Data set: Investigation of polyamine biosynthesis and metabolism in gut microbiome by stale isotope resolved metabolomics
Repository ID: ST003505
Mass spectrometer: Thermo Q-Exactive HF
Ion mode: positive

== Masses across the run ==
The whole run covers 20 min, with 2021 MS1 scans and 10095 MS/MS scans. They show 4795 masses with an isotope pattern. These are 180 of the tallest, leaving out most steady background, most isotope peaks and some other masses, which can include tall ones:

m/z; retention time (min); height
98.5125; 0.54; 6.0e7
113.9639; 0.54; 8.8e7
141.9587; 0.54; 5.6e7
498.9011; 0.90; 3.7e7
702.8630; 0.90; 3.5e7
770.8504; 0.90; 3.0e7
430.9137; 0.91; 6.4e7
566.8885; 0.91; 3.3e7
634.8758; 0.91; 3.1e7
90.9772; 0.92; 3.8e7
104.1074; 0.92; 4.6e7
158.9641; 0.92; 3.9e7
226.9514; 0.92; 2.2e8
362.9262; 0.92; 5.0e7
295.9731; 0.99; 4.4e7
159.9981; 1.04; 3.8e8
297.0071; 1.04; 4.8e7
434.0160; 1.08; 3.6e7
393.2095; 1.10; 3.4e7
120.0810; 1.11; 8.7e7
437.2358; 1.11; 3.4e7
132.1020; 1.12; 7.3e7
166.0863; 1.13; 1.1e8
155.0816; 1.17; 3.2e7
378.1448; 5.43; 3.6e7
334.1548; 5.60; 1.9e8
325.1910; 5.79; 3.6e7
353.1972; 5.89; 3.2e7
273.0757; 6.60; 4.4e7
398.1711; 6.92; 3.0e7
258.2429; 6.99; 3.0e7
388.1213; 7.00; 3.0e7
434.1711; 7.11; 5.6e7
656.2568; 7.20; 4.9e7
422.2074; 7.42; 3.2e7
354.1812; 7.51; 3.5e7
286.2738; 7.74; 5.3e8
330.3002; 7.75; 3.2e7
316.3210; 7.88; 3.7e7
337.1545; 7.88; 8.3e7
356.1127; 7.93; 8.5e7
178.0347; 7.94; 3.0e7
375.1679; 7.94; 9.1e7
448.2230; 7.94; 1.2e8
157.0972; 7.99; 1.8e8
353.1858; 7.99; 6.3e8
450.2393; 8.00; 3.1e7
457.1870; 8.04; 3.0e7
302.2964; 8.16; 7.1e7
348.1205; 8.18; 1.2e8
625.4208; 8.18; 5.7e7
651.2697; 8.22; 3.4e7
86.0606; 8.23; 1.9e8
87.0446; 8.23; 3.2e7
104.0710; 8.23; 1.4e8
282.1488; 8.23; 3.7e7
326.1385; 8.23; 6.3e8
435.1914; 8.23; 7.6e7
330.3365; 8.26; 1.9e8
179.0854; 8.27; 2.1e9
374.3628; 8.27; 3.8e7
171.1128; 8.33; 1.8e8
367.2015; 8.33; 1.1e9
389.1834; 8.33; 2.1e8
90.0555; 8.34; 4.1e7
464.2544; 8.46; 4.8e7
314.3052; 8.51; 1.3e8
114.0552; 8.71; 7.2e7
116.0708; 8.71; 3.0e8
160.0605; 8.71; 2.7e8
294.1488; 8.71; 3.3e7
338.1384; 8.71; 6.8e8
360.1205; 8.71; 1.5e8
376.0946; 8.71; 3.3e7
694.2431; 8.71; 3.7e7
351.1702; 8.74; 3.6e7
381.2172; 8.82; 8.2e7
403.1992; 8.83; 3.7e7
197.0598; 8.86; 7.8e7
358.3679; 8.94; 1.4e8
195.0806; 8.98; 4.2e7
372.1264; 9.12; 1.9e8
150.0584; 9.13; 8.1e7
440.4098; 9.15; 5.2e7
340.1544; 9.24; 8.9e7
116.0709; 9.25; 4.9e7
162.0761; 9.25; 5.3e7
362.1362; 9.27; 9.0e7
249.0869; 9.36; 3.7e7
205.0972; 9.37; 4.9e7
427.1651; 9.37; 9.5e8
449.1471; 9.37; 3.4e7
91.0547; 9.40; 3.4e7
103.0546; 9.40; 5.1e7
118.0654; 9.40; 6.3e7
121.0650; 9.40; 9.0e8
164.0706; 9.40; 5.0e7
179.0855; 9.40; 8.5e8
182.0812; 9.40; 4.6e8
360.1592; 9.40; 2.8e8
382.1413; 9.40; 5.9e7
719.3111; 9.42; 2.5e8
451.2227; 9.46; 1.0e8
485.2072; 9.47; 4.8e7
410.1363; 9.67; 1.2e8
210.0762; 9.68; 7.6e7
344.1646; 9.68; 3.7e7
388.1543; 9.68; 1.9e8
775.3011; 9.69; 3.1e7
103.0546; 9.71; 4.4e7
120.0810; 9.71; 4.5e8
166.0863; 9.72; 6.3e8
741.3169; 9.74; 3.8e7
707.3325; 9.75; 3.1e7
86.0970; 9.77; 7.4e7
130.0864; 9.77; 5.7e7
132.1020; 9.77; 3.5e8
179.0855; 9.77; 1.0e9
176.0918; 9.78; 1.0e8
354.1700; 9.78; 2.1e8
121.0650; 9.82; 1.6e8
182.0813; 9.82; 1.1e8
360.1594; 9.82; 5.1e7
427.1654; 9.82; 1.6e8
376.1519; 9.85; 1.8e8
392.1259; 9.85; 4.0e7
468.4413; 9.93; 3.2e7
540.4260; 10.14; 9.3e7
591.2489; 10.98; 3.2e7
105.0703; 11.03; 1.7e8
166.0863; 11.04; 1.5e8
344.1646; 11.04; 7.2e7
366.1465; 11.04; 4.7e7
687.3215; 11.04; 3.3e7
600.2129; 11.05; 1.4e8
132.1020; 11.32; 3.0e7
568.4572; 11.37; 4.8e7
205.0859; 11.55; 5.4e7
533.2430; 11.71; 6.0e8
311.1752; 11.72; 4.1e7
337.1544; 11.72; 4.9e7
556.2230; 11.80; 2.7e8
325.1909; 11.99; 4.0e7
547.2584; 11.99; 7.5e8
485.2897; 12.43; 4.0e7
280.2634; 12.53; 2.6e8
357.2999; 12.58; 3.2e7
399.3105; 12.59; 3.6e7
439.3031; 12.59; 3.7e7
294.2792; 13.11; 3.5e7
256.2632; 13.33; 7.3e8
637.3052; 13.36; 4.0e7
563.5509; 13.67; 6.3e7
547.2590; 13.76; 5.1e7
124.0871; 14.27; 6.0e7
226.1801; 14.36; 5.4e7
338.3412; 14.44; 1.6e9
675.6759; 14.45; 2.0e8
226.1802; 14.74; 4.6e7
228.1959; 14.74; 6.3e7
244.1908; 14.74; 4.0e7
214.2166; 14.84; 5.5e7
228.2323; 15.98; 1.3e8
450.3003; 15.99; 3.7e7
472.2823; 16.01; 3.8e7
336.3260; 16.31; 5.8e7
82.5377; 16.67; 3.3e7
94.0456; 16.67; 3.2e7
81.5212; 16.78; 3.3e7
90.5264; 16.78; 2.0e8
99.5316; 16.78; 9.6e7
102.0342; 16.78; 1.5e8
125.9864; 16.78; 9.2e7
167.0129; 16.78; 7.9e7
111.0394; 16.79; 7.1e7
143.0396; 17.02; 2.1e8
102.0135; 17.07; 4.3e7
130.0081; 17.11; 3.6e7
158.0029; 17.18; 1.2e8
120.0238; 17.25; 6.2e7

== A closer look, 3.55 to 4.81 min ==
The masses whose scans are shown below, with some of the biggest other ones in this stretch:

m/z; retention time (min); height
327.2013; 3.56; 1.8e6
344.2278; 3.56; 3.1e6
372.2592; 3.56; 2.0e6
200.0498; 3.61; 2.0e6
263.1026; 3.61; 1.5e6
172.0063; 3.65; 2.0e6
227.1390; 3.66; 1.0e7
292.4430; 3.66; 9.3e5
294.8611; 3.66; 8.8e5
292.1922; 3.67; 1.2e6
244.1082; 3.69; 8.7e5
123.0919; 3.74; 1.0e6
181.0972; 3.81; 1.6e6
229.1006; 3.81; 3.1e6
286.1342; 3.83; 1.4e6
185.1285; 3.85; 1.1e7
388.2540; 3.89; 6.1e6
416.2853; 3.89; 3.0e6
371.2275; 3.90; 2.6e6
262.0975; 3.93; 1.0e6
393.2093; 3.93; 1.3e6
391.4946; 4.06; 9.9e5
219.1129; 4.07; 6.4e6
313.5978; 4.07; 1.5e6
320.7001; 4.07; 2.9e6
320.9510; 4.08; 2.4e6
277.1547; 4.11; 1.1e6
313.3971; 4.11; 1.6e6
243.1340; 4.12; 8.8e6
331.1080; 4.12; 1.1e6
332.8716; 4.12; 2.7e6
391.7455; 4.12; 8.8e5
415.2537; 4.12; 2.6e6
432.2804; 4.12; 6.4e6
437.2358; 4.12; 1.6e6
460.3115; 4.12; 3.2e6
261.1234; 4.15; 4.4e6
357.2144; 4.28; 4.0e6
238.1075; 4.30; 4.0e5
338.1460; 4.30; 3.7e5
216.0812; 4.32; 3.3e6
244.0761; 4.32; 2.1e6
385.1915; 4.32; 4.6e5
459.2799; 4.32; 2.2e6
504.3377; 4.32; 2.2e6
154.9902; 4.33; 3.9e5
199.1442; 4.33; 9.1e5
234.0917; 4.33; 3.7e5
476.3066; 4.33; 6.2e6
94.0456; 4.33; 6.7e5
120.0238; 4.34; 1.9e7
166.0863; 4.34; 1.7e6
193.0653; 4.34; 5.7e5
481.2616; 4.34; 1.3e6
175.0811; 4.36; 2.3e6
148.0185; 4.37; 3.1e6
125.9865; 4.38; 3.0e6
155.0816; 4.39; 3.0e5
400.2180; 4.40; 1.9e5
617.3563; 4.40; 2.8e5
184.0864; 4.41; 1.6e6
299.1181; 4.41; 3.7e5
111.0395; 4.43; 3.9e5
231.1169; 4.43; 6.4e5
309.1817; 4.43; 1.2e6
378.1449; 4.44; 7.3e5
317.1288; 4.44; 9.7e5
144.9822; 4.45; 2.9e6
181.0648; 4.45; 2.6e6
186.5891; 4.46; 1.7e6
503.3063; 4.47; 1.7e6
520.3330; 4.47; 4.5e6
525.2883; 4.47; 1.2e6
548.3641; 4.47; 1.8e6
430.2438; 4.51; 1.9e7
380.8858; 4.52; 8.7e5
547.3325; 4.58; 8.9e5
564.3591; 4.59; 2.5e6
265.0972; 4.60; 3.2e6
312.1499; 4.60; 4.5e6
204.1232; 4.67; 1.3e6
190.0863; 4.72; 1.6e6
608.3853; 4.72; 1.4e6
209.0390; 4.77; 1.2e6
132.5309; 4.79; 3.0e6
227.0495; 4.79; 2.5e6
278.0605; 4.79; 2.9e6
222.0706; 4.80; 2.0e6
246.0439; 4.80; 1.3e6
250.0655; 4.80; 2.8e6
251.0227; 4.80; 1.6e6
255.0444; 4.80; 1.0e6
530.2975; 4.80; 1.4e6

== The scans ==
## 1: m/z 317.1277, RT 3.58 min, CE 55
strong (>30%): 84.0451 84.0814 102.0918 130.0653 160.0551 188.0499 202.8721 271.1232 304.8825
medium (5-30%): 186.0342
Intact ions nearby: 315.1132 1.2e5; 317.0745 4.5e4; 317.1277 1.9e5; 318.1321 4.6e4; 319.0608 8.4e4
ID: Neutral losses: CH2O2 to 271.1232. Low-mass fragments fit 130.0653 C9H8N+, 102.0918 C5H12NO+, 84.0814 C5H10N+, 84.0451 C4H6NO+. Formula: undetermined. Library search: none.

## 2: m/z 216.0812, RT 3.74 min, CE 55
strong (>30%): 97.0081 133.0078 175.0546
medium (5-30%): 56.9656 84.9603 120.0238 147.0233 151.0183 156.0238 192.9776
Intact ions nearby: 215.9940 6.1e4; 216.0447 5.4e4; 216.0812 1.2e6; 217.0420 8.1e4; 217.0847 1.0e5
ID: Likely calcium adduct ion: CaC10H14N3+. Confidence 0.57.

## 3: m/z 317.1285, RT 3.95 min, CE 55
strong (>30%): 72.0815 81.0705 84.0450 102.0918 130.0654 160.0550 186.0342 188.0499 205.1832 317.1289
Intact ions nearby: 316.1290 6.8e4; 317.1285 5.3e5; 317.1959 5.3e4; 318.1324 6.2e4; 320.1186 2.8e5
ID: Ion formula probably C20H17N2O2+. This ion alone may not settle the call. Confidence 0.87.

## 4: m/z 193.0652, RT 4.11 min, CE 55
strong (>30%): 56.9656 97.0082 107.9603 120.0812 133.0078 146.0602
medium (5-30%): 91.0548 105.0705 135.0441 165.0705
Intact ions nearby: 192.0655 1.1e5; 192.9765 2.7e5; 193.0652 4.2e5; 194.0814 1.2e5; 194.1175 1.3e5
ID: Likely calcium adduct ion: CaC8H13N2O+. Confidence 0.60.

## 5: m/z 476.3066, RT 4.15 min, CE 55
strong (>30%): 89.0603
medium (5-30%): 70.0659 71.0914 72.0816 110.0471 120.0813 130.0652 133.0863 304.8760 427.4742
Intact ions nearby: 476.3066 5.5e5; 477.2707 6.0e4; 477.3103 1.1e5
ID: Ion formula probably C20H46NO11+. Confidence 0.78. Likely class: Organooxygen compounds.

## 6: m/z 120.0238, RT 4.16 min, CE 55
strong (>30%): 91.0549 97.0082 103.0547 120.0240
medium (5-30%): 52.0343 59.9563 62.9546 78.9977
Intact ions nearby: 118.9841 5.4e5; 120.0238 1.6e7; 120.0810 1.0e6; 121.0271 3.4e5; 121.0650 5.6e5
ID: Formula: undetermined. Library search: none.

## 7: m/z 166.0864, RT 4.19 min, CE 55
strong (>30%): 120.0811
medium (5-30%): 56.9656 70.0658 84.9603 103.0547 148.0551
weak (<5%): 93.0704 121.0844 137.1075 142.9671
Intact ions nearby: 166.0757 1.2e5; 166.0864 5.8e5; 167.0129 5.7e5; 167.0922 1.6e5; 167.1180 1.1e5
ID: Neutral losses: CH2O2 to 120.0811. Low-mass fragments fit 120.0811 C8H10N+, 103.0547 C8H7+, 70.0658 C4H8N+. Formula: undetermined. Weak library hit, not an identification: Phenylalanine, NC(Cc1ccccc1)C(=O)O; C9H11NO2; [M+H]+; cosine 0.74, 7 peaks.

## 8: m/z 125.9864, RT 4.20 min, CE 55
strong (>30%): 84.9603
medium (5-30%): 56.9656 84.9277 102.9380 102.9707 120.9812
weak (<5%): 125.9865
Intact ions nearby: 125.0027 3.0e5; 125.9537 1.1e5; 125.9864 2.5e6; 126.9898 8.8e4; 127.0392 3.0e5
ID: Likely calcium adduct ion: CaC3H4NO2+. Confidence 0.65.

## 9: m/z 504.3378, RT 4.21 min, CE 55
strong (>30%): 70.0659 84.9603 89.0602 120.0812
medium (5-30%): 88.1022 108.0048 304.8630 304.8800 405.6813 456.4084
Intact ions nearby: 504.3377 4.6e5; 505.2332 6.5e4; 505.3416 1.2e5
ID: Ion formula C22H50NO11+; adduct and structure open. A better scan would help confirm this.

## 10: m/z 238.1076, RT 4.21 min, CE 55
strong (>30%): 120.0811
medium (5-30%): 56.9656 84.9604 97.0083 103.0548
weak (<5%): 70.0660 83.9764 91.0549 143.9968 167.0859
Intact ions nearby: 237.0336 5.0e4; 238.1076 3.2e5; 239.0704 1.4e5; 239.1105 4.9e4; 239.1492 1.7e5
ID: C12H16NO4+; most likely C12H15NO4 as [M+H]+. No structure assigned. Confidence 0.72. Likely class: Carboxylic acids and derivatives. A better scan would help confirm this.

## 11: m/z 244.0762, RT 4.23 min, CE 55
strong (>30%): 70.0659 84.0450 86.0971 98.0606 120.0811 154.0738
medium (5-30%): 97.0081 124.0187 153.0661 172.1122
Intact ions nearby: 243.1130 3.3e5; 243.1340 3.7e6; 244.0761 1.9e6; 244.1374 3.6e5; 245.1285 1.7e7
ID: Low-mass fragments fit 120.0811 C8H10N+, 98.0606 C5H8NO+, 86.0971 C5H12N+, 84.0450 C4H6NO+, 70.0659 C4H8N+. Formula: undetermined. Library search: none.

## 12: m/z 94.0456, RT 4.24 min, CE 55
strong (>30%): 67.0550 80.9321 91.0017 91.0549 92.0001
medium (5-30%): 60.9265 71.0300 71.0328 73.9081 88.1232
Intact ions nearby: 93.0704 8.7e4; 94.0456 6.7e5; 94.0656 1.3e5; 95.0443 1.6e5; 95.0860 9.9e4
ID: Formula: undetermined. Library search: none.

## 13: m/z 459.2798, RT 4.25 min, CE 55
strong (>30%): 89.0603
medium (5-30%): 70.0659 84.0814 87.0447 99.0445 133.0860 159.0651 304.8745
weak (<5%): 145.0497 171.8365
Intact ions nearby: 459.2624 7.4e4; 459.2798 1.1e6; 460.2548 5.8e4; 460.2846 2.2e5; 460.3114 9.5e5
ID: Comes out with scan 5, and the two masses fit one molecule, C20H42O11, as [M+NH4]+ there and [M+H]+ here. Without that clue: Low-mass fragments fit 99.0445 C5H7O2+, 89.0603 C4H9O2+, 87.0447 C4H7O2+, 84.0814 C5H10N+, 70.0659 C4H8N+. Formula: undetermined. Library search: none.

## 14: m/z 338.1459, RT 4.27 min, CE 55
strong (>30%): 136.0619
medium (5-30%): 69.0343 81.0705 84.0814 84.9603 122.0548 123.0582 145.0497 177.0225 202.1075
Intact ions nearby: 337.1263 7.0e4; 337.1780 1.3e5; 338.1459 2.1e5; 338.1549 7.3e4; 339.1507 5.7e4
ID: Peaks explained: 145.0497 C6H9O4+, 81.0705 C6H9+, 69.0343 C4H5O+. C14H20N5O5+; most likely C14H19N5O5 as [M+H]+. No structure assigned. Confidence 0.88. Likely class: Purine nucleosides.

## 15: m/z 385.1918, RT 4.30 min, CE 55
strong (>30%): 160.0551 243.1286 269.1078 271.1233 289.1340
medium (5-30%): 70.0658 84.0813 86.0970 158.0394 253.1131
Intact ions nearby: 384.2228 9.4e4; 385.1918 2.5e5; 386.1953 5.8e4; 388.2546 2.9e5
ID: Low-mass fragments fit 86.0970 C5H12N+, 84.0813 C5H10N+, 70.0658 C4H8N+. Formula: undetermined. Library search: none.

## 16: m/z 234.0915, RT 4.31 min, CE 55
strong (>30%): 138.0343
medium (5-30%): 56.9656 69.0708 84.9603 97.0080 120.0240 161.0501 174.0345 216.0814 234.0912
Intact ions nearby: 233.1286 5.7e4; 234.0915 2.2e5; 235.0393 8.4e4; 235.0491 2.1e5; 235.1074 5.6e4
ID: Likely calcium adduct ion: CaC10H16N3O+. Confidence 0.52.

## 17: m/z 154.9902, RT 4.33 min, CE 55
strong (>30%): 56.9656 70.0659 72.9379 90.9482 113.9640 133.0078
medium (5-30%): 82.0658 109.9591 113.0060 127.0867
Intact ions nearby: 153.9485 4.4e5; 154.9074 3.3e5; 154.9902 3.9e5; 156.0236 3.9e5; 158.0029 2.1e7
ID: Likely iron adduct ion: FeC4H7N2O+. Confidence 0.95. The spectrum may be mixed.

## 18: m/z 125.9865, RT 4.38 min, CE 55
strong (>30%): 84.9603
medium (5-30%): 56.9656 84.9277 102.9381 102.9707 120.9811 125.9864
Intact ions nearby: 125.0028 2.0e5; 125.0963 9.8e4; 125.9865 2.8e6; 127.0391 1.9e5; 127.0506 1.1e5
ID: Likely calcium adduct ion: CaC3H4NO2+. Confidence 0.65.

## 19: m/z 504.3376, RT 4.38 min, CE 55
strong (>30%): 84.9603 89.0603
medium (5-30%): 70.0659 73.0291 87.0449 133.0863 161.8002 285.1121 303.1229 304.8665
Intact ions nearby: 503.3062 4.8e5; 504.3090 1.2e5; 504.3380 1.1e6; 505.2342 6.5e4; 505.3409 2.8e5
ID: Ion formula probably C22H50NO11+. This spectrum alone may not be enough to confirm it. Confidence 0.72.

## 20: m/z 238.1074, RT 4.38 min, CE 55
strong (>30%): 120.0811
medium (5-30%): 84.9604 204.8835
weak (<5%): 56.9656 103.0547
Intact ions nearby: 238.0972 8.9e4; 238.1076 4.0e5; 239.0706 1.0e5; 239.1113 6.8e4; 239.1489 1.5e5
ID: Fragments: 120.0811 C8H10N+, 103.0547 C8H7+. Likely N-lactoyl-phenylalanine, CC(O)C(=O)NC(Cc1ccccc1)C(=O)O (C12H15NO4, [M+H]+). Confidence 0.89. Likely class: Carboxylic acids and derivatives.
Chance of each structure for C12H15NO4 [M+H]+: N-lactoyl-phenylalanine, CC(O)C(=O)NC(Cc1ccccc1)C(=O)O 0.89; not listed 0.11

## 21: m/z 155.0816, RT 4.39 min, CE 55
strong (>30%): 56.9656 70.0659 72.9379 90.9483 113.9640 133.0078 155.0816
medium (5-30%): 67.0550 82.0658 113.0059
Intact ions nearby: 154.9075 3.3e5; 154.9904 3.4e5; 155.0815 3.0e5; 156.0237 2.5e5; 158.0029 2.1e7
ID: Tentatively Cyclo-prolylglycine, O=C1NCC(=O)N2CCCC12 or a related isomer (C7H10N2O2, [M+H]+). The spectrum may be mixed.

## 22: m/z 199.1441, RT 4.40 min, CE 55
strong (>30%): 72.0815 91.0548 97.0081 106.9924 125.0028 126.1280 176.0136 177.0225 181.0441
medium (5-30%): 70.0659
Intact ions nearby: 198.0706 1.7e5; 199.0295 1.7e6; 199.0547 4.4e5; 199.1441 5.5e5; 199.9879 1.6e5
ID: Ion formula probably C10H19N2O2+. This spectrum alone may not be enough to confirm it. Some main peaks are unassigned, so the spectrum may be mixed. The spectrum may be mixed.

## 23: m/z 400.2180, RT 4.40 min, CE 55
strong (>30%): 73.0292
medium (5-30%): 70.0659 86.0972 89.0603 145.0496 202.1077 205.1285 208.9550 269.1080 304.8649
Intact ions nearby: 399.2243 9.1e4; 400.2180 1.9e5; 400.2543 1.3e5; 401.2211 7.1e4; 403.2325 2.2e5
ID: Low-mass fragments fit 89.0603 C4H9O2+, 86.0972 C5H12N+, 73.0292 C3H5O2+, 70.0659 C4H8N+. Formula candidates: C16H34NO10+ 0.28. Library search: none.

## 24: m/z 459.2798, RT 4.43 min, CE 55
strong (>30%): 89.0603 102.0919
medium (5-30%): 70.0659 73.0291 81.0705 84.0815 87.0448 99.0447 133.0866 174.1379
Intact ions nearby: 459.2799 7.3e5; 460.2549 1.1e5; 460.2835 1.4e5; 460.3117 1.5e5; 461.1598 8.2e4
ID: This mass peaks at the same time as that of scan 5, and together they fit one molecule, C20H42O11, as [M+NH4]+ there and [M+H]+ here. Without that clue: Low-mass fragments fit 102.0919 C5H12NO+, 89.0603 C4H9O2+, 87.0448 C4H7O2+, 84.0815 C5H10N+, 70.0659 C4H8N+. Formula: undetermined. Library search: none.

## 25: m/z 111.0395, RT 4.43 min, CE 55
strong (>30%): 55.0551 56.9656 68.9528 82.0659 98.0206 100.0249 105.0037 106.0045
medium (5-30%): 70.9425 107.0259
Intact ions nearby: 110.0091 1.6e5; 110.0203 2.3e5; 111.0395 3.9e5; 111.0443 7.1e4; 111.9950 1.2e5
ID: Formula: undetermined. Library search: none.

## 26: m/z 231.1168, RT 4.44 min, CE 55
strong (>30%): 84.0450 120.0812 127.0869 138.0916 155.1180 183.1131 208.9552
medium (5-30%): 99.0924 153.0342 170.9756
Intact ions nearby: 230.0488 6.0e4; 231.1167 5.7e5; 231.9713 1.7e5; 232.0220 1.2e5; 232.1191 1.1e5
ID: Neutral losses: CH4S to 183.1131. Ion formula probably C10H19N2O2S+. This spectrum alone may not be enough to confirm it. Confidence 0.72.
Chance of each structure for C10H18N2O2S [M+H]+: 3-(2-methylsulfanylethyl)-6-propan-2-ylpiperazine-2,5-dione, CSCCC1NC(=O)C(C(C)C)NC1=O 0.45; not listed 0.55

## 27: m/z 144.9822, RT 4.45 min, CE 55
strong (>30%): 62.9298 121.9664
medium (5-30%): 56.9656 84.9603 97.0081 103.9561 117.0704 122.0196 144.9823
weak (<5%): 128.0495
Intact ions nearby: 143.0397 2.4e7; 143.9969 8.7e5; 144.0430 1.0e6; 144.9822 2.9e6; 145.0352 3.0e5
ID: Likely inorganic or metal-containing ion. Confidence 0.80.

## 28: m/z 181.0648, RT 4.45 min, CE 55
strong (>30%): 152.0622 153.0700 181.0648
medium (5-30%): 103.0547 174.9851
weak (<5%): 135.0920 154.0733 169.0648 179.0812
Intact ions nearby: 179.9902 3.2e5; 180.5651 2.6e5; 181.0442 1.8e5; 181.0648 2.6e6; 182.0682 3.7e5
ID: Neutral losses: CO to 153.0700. C13H9O+; most likely C13H8O as [M+H]+. No structure assigned. Confidence 0.82.
Chance of each structure for C13H8O [M+H]+: Fluorenone, O=C1c2ccccc2-c2ccccc21 0.43; Phenalen-1-one, O=C1C=Cc2cccc3cccc1c23 0.06; not listed 0.51

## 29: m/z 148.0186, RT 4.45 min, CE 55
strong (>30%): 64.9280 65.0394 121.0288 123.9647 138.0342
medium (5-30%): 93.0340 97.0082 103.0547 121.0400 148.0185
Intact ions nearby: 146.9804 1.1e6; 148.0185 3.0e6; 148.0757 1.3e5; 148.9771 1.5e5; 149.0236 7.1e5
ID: Formula: undetermined. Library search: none.

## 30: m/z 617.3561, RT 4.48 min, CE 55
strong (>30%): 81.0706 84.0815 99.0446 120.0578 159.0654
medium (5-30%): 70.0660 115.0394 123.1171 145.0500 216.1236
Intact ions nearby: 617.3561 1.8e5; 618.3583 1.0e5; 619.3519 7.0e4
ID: Low-mass fragments fit 123.1171 C9H15+, 115.0394 C5H7O3+, 99.0446 C5H7O2+, 84.0815 C5H10N+, 81.0706 C6H9+. Formula: undetermined. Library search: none.

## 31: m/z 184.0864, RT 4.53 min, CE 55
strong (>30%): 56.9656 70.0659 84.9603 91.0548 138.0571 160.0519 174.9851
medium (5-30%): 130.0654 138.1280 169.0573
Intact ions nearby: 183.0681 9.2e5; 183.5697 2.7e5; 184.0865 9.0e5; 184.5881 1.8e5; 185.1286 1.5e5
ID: Low-mass fragments fit 130.0654 C9H8N+, 91.0548 C7H7+. Formula: undetermined. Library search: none.

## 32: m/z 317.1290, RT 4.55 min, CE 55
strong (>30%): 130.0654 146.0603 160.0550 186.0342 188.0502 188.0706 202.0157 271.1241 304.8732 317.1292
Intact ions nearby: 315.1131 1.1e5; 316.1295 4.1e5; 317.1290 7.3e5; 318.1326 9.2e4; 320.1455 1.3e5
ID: Neutral losses: CH2O2 to 271.1241. Ion formula probably C20H17N2O2+. This ion alone may not settle the call. Confidence 0.75.

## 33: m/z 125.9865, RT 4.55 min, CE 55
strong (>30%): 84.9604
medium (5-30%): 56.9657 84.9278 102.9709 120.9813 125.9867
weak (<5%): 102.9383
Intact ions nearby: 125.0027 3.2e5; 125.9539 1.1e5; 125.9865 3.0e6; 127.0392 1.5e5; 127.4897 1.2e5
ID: Likely calcium adduct ion: CaC3H4NO2+. Confidence 0.65.

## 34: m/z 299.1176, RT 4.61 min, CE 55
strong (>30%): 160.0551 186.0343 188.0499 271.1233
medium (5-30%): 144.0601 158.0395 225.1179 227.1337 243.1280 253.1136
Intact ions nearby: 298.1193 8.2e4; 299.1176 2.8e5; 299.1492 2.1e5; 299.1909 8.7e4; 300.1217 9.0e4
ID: Neutral losses: CO to 271.1233. Formula candidates: C12H19N4O3S+ 0.19. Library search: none. The spectrum may be mixed.

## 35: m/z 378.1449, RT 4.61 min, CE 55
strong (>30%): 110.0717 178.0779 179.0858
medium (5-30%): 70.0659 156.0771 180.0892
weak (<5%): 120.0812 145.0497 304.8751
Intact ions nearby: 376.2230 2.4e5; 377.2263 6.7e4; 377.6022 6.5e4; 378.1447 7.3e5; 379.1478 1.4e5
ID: C21H20N3O4+; most likely C21H19N3O4 as [M+H]+. No structure assigned. Confidence 0.95.
Chance of each structure for C21H19N3O4 [M+H]+: O=C(NC(Cc1cnc[nH]1)C(=O)O)OCC1c2ccccc2-c2ccccc21 0.55; NC(Cc1cnc[nH]1)(C(=O)O)C(=O)OCC1c2ccccc2-c2ccccc21 0.04; O=C(NC(Cc1ccn[nH]1)C(=O)O)OCC1c2ccccc2-c2ccccc21 0.04; O=C(NC(Cn1cccn1)C(=O)O)OCC1c2ccccc2-c2ccccc21 0.03; not listed 0.34

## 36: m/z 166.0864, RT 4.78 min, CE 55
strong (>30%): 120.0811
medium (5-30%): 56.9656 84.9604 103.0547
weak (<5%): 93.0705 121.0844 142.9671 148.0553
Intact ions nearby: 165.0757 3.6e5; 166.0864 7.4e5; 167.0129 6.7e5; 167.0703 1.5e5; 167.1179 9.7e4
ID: The precursor loses CH2O2 (formic acid (or H2O + CO)) to 120.0811. Characteristic ions: 120.0811 phenylalanine immonium. Putatively Phenylalanine (C9H11NO2, [M+H]+): C(N)(Cc1ccccc1)C(=O)O. (Organic acids and derivatives / Carboxylic acids and derivatives)

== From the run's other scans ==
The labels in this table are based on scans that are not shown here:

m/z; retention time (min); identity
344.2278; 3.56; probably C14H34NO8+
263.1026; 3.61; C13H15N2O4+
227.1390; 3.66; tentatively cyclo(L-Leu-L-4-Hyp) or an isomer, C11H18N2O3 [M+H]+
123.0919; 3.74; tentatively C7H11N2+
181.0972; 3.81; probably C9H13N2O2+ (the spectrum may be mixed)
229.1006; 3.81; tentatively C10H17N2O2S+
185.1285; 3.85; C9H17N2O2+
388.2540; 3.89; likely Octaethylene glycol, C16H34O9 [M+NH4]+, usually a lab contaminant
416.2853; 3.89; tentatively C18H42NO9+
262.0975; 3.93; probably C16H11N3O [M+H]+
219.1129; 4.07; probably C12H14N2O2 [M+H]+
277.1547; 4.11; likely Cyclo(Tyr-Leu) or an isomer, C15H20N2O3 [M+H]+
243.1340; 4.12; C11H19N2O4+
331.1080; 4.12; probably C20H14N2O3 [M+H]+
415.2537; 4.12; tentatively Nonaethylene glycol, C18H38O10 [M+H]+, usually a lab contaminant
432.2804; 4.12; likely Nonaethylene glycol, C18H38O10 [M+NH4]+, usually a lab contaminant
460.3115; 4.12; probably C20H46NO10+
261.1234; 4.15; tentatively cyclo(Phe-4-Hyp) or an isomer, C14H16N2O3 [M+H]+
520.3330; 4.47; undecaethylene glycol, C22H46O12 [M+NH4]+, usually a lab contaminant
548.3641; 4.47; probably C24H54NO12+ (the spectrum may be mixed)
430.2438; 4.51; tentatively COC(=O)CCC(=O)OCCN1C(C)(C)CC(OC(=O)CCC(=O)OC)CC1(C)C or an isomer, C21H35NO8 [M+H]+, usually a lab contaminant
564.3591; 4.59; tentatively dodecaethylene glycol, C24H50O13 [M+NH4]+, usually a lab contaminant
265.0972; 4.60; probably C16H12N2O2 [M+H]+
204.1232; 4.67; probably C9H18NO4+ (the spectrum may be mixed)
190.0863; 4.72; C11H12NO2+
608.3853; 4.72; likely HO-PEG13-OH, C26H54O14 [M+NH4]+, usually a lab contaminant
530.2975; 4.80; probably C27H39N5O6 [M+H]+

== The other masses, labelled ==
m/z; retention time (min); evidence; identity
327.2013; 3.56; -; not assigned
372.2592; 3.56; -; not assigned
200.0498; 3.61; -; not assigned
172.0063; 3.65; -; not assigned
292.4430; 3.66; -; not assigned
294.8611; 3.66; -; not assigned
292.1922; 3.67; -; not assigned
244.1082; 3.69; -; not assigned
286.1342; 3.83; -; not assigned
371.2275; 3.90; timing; probably [M+H]+ of the molecule that gives 388.2540 (likely Octaethylene glycol), usually a lab contaminant
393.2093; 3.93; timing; probably [M+Na]+ of the molecule that gives 388.2540 (likely Octaethylene glycol), usually a lab contaminant
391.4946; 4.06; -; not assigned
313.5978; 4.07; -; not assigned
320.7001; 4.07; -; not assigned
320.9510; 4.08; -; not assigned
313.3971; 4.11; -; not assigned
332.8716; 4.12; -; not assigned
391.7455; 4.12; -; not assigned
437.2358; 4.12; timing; probably [M+Na]+ of the molecule that gives 432.2804 (likely Nonaethylene glycol), usually a lab contaminant
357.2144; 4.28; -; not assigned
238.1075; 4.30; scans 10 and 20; likely N-lactoyl-phenylalanine, C12H15NO4 [M+H]+
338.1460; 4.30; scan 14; probably C14H19N5O5 [M+H]+
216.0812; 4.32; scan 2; probably a calcium adduct ion
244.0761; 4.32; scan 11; not assigned
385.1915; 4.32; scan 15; not assigned
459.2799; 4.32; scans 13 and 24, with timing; probably [M+H]+ of the molecule that gives 476.3066 (tentatively C20H42O11)
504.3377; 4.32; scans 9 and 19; probably C22H50NO11+
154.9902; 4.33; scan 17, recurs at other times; probably an iron adduct ion (perhaps background, or a peak's tail)
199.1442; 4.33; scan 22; tentatively C10H19N2O2+ (the spectrum may be mixed)
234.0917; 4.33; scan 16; probably a calcium adduct ion
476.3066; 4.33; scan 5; tentatively C20H46NO11+, which with 459.2799 and 481.2616 fits [M+NH4]+ of C20H42O11
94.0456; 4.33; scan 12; not assigned
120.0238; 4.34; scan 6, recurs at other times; not assigned (perhaps background, or a peak's tail)
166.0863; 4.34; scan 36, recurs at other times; putatively Phenylalanine, C9H11NO2 [M+H]+ (perhaps background, or a peak's tail)
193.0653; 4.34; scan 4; probably a calcium adduct ion
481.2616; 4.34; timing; probably [M+Na]+ of the molecule that gives 476.3066 (tentatively C20H42O11)
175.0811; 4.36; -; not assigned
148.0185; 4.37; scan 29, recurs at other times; not assigned (perhaps background, or a peak's tail)
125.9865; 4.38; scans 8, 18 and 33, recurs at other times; probably a calcium adduct ion (perhaps background, or a peak's tail)
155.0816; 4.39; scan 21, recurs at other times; tentatively Cyclo-prolylglycine or an isomer, C7H10N2O2 [M+H]+ (the spectrum may be mixed) (perhaps background, or a peak's tail)
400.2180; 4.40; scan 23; not assigned
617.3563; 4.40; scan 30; not assigned
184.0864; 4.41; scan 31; not assigned
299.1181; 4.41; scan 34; not assigned
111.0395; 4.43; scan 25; not assigned
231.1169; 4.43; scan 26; tentatively C10H19N2O2S+
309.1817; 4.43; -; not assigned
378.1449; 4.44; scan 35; probably C21H19N3O4 [M+H]+
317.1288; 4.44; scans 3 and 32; tentatively C20H17N2O2+
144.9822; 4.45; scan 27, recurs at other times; probably an inorganic or metal-containing ion (perhaps background, or a peak's tail)
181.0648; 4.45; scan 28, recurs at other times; probably C13H8O [M+H]+ (perhaps background, or a peak's tail)
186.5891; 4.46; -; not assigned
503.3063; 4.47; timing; probably [M+H]+ of the molecule that gives 520.3330 (undecaethylene glycol), usually a lab contaminant
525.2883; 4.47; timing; probably [M+Na]+ of the molecule that gives 520.3330 (undecaethylene glycol), usually a lab contaminant
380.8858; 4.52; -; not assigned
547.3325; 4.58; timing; probably [M+H]+ of the molecule that gives 564.3591 (tentatively dodecaethylene glycol), usually a lab contaminant
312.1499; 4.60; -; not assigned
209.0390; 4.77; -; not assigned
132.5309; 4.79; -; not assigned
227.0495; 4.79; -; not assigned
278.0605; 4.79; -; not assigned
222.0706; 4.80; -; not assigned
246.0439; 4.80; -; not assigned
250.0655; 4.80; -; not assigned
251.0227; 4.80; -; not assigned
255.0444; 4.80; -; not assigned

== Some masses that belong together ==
- At 3.89 min, 3 masses probably come from one molecule, likely Octaethylene glycol (C16H34O9), usually a lab contaminant: 388.2540 [M+NH4]+, 371.2275 [M+H]+ and 393.2093 [M+Na]+.
- At 4.12 min, 2 masses probably come from one molecule, likely Nonaethylene glycol (C18H38O10), usually a lab contaminant: 432.2804 [M+NH4]+ and 437.2358 [M+Na]+.
- At 4.33 min, 3 masses probably come from one molecule, C20H42O11: 476.3066 [M+NH4]+, 459.2799 [M+H]+ and 481.2616 [M+Na]+.
- At 4.47 min, 3 masses probably come from one molecule, undecaethylene glycol (C22H46O12), usually a lab contaminant: 520.3330 [M+NH4]+, 503.3063 [M+H]+ and 525.2883 [M+Na]+.
- At 4.59 min, 2 masses probably come from one molecule, tentatively dodecaethylene glycol (C24H50O13), usually a lab contaminant: 564.3591 [M+NH4]+ and 547.3325 [M+H]+.